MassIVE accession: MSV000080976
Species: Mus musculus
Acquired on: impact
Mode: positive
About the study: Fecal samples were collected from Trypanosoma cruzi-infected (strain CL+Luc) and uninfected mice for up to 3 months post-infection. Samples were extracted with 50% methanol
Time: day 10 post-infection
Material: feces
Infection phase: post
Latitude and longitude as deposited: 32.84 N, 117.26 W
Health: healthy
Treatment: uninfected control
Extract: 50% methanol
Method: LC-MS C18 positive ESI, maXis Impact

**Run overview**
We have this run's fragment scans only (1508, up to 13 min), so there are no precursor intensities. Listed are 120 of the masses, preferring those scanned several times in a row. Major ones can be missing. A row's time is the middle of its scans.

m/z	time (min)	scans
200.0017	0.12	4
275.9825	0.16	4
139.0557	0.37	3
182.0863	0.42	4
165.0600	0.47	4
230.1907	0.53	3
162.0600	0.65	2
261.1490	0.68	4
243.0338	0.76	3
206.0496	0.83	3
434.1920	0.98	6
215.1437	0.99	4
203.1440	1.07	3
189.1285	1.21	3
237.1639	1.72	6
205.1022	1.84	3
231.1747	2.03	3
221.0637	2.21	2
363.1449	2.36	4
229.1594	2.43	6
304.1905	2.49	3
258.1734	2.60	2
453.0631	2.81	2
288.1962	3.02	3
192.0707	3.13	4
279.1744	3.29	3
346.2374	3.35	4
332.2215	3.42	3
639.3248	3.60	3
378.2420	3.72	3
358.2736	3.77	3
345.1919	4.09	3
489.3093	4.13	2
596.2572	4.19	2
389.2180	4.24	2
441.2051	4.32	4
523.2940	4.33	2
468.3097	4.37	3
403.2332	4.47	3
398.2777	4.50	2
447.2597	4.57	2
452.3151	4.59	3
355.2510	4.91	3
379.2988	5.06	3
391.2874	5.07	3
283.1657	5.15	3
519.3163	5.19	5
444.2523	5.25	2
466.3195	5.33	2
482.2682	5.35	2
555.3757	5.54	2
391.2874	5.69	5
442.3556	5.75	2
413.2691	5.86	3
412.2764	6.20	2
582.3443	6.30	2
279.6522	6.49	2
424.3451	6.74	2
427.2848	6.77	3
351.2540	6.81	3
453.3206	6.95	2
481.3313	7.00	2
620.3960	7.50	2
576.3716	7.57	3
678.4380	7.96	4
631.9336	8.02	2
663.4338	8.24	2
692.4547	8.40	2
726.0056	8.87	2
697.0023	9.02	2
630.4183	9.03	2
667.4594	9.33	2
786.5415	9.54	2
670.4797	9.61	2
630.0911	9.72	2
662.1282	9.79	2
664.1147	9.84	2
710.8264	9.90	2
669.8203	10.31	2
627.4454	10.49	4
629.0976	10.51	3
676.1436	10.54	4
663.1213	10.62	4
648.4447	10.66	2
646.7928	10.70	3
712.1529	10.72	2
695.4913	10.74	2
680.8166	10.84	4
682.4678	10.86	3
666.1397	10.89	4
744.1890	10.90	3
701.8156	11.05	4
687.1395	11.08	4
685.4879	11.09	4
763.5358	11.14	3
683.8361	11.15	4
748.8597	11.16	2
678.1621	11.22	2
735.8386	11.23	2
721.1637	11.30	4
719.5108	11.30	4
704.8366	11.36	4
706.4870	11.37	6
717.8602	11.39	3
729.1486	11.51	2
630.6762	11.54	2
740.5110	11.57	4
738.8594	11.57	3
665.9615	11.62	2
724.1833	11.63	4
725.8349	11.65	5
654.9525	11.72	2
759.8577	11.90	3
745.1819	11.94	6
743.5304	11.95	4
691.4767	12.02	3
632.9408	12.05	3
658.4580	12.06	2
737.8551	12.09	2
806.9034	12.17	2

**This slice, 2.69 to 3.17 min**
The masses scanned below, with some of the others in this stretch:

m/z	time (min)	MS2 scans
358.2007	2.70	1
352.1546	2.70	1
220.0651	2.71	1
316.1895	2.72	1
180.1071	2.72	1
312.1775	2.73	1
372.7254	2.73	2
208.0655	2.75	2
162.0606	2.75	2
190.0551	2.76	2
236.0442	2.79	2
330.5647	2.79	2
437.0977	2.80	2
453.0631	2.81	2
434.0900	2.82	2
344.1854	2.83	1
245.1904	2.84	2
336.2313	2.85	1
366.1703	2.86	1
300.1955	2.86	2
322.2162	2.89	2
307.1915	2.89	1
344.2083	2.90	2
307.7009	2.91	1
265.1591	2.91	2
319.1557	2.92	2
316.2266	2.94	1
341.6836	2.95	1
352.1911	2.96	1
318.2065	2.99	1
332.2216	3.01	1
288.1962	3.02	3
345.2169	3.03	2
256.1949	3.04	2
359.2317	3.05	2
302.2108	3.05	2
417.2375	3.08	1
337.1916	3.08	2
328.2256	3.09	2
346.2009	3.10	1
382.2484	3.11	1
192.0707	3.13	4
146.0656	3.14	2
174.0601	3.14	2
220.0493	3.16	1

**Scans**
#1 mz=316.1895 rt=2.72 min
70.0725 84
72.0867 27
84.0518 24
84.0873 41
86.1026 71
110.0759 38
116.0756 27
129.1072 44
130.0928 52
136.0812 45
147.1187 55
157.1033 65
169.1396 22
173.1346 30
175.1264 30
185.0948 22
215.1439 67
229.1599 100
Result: Small ions: 147.1187 C11H15+.

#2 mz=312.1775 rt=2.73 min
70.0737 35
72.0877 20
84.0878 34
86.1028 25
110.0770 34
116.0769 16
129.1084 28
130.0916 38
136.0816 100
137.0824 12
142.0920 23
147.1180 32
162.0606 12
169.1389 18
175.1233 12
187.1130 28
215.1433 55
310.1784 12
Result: Small ions: 147.1180 C11H15+.

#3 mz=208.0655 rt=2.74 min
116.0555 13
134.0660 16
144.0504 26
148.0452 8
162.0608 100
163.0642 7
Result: Neutral losses: CH2O2 to 162.0608, CH2O2 + H2O to 144.0504, C2H2O3 to 134.0660. Candidate ion formulas, none certain: C7H14NO4S+ 0.08.

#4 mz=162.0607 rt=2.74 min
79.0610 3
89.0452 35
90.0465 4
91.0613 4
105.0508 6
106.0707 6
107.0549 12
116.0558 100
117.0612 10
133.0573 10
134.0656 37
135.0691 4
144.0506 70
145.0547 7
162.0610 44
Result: Best ion formula, uncertain: C6H12NO2S+. This scan alone may not settle the call.

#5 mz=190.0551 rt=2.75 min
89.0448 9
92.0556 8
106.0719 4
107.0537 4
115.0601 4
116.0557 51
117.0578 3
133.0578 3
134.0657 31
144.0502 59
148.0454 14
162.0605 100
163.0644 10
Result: Reads as metal adduct ion. (p = 0.68)

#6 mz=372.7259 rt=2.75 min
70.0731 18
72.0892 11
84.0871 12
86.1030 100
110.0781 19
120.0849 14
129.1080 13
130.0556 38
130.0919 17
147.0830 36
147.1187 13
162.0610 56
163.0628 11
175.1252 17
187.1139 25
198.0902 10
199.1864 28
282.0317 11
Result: Small ions: 147.1187 C11H15+.

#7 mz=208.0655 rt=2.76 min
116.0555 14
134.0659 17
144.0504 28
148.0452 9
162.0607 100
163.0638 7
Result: Best ion formula, uncertain: C7H14NO4S+. This ion alone may not settle the call. (p = 0.79).
Fragment ions:
162.0607 C6H12NO2S+ (CH2O2 lost)

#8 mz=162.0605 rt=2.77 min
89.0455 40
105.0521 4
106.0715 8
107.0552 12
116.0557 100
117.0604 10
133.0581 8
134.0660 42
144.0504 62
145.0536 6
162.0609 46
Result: Best ion formula, uncertain: C6H12NO2S+. This scan alone may not settle the call.

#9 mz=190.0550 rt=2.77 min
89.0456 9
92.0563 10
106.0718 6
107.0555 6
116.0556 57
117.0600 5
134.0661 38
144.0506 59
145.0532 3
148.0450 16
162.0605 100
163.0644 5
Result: Best ion formula, uncertain: C7H12NO3S+. This scan alone may not settle the call.

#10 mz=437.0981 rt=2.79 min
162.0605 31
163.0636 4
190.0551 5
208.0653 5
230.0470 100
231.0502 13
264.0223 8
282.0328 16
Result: Best ion formula, uncertain: C20H18N2NaO8+. (p = 0.87).
Fragment ions:
230.0470 C12H8NO4+

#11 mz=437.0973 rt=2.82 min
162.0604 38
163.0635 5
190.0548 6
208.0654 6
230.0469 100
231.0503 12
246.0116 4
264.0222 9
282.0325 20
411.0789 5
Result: Best ion formula, uncertain: C20H18N2NaO8+. (p = 0.87).
Fragment ions:
411.0789 C18H16N2NaO8+ (C2H2 lost)
230.0469 C12H8NO4+

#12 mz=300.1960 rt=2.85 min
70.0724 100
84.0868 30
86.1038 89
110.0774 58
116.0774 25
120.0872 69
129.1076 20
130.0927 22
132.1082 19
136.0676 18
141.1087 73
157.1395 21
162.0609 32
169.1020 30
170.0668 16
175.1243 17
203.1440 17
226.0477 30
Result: Not annotated.

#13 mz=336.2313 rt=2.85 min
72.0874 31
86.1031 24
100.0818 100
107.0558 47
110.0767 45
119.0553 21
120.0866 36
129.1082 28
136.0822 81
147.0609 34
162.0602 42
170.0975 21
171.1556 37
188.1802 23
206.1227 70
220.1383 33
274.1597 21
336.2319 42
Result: Best ion formula, uncertain: C18H30N3O3+. This scan alone may not settle the call. Much of the strong signal is not assigned to this ion.

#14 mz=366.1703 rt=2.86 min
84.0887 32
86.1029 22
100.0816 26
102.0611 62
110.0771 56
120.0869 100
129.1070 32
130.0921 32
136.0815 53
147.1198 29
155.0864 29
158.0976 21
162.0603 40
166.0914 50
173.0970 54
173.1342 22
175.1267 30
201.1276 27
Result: Best ion formula, uncertain: C17H24N3O6+. This scan alone may not settle the call. Much of the strong signal is not assigned to this ion.

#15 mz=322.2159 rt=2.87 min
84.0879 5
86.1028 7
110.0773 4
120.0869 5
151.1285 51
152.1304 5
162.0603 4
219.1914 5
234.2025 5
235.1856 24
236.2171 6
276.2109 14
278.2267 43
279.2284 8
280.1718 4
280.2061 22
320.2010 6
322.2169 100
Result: Neutral losses: C2H2O to 280.2061, CO2 to 278.2267, CH2O2 to 276.2109, C3H2O3 to 236.2171.

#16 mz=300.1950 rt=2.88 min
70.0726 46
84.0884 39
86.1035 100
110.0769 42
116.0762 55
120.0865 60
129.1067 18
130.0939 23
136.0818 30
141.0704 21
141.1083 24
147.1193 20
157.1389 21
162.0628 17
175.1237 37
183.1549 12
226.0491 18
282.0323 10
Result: Best ion formula, uncertain: C14H26N3O4+. This scan alone may not settle the call. Much of the strong signal is not assigned to this ion.

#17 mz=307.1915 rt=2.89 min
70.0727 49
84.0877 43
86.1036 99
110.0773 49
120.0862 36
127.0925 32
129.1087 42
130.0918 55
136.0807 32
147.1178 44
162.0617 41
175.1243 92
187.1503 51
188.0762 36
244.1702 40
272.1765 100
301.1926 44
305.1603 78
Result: Small ions: 147.1178 C11H15+.

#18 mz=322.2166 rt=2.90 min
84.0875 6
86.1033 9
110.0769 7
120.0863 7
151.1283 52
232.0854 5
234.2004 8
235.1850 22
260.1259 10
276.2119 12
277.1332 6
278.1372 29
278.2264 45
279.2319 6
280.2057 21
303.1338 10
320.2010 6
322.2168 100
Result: Neutral losses: C2H2O to 280.2057, CO2 to 278.2264, CH2O2 to 276.2119.

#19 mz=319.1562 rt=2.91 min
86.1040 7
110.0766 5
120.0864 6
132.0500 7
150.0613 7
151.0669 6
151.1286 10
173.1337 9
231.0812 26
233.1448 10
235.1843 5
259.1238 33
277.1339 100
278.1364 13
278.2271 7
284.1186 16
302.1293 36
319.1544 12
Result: Neutral losses: NH3 to 302.1293, H2O + NH3 to 284.1186. Small ions: 173.1337 C13H17+. Candidate ion formulas, none certain: C14H24N4NaOS+ 0.10.

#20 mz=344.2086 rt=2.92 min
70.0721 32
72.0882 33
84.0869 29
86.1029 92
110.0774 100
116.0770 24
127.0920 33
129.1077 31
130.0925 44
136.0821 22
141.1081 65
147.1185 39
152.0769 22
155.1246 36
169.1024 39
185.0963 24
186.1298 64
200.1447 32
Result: Small ions: 169.1024 C13H13+, 147.1185 C11H15+.

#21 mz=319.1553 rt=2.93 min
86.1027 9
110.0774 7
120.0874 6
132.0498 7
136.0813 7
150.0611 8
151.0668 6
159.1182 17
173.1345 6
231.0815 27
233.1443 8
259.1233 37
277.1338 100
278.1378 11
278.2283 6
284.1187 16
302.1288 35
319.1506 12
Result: Best ion formula, uncertain: C14H19N6O3+. This scan alone may not settle the call. (p = 0.72).
Fragment ions:
319.1506 C14H19N6O3+ precursor
302.1288 C14H16N5O3+ (NH3 lost)
277.1338 C13H17N4O3+ (CH2N2 lost)

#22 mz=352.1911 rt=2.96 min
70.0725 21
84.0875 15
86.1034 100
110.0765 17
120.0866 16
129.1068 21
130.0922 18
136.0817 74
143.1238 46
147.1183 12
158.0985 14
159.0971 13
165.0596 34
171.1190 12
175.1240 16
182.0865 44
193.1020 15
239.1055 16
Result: Best ion formula, uncertain: C17H26N3O5+. This scan alone may not settle the call. Much of the strong signal is not assigned to this ion.

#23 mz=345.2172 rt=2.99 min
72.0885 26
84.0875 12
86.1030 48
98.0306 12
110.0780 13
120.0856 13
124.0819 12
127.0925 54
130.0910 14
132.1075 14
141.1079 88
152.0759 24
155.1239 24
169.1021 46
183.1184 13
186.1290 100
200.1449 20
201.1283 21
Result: The ion is C15H29N4O5+. This scan alone may not settle the call. Much of the strong signal is not assigned to this ion.

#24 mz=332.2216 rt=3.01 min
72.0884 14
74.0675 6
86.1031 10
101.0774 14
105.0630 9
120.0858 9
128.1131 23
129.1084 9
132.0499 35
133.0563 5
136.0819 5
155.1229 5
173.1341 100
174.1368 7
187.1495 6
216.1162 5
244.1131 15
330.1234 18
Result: Best ion formula, uncertain: C15H30N3O5+. This scan alone may not settle the call. Much of the strong signal is not assigned to this ion.

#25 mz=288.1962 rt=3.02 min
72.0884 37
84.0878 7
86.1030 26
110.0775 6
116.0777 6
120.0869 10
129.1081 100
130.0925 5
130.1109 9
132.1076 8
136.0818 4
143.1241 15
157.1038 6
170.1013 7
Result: C13H26N3O4+; most likely C13H25N3O4 as [M+H]+. No structure assigned. Much of the strong signal is not assigned to this ion.

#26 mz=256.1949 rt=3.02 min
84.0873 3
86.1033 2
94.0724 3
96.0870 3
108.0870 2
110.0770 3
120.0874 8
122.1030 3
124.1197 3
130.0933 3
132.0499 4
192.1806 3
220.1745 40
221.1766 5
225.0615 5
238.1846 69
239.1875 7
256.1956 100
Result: Neutral losses: H2O to 238.1846, 2 H2O to 220.1745.

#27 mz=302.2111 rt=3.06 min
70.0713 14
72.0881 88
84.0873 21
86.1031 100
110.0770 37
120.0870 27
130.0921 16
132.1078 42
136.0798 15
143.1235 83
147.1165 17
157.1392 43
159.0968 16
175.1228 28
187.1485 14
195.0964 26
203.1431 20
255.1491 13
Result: Best ion formula, uncertain: C14H28N3O4+. Much of the strong signal is not assigned to this ion.

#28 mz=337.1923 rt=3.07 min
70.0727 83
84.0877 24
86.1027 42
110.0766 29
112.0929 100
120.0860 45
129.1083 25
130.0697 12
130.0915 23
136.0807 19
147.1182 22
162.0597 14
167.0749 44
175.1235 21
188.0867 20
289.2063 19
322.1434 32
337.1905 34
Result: Probably not a sample metabolite as such: calcium adduct ion, CaC18H33OS+. (p = 0.52)

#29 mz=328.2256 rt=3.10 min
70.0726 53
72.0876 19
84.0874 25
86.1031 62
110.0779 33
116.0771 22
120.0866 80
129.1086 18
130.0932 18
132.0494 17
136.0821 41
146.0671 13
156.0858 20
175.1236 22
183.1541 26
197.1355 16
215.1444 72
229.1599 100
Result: Best ion formula, uncertain: C16H30N3O4+. This scan alone may not settle the call. Much of the strong signal is not assigned to this ion.

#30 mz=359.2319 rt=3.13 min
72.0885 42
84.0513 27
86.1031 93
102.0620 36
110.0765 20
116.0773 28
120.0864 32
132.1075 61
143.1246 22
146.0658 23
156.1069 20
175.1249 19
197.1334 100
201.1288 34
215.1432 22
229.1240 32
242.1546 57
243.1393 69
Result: Best ion formula, uncertain: C16H31N4O5+. This scan alone may not settle the call.

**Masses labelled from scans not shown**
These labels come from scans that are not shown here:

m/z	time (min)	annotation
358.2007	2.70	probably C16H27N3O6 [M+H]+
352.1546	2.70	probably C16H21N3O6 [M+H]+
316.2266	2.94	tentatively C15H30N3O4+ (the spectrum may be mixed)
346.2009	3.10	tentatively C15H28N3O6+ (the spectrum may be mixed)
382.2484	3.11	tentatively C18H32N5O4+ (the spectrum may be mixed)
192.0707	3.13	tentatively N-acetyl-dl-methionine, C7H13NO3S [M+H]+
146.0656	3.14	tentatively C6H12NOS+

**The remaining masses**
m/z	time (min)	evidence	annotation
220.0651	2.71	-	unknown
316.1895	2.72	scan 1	unknown
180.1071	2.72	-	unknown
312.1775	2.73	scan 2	unknown
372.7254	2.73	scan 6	unknown
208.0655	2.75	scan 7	tentatively C7H14NO4S+
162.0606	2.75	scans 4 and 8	tentatively C6H12NO2S+
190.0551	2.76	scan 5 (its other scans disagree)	probably a metal adduct ion
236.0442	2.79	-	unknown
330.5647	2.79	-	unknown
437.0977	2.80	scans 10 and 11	tentatively C20H18N2NaO8+
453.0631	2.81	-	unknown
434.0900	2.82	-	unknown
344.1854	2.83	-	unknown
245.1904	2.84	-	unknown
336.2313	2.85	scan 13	tentatively C18H30N3O3+ (the spectrum may be mixed)
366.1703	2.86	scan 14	tentatively C17H24N3O6+ (the spectrum may be mixed)
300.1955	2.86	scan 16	tentatively C14H26N3O4+ (the spectrum may be mixed)
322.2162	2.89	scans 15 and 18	unknown
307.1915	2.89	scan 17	unknown
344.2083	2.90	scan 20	unknown
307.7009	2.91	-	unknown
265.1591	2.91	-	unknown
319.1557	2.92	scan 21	tentatively C14H19N6O3+
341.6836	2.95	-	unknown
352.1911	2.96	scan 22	tentatively C17H26N3O5+ (the spectrum may be mixed)
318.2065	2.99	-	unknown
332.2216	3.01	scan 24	tentatively C15H30N3O5+ (the spectrum may be mixed)
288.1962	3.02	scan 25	probably C13H25N3O4 [M+H]+ (the spectrum may be mixed)
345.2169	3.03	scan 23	probably C15H29N4O5+ (the spectrum may be mixed)
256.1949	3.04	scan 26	unknown
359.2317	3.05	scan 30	tentatively C16H31N4O5+
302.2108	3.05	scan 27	tentatively C14H28N3O4+ (the spectrum may be mixed)
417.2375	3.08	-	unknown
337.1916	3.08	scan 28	probably a calcium adduct ion
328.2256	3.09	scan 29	tentatively C16H30N3O4+ (the spectrum may be mixed)
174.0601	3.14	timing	probably [M+H-H2O]+ of the molecule that gives 192.0707 (tentatively N-acetyl-dl-methionine)
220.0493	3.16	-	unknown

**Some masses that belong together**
- At 3.13 min, 2 masses probably come from one molecule, tentatively N-acetyl-dl-methionine (C7H13NO3S): 192.0707 [M+H]+ and 174.0601 [M+H-H2O]+.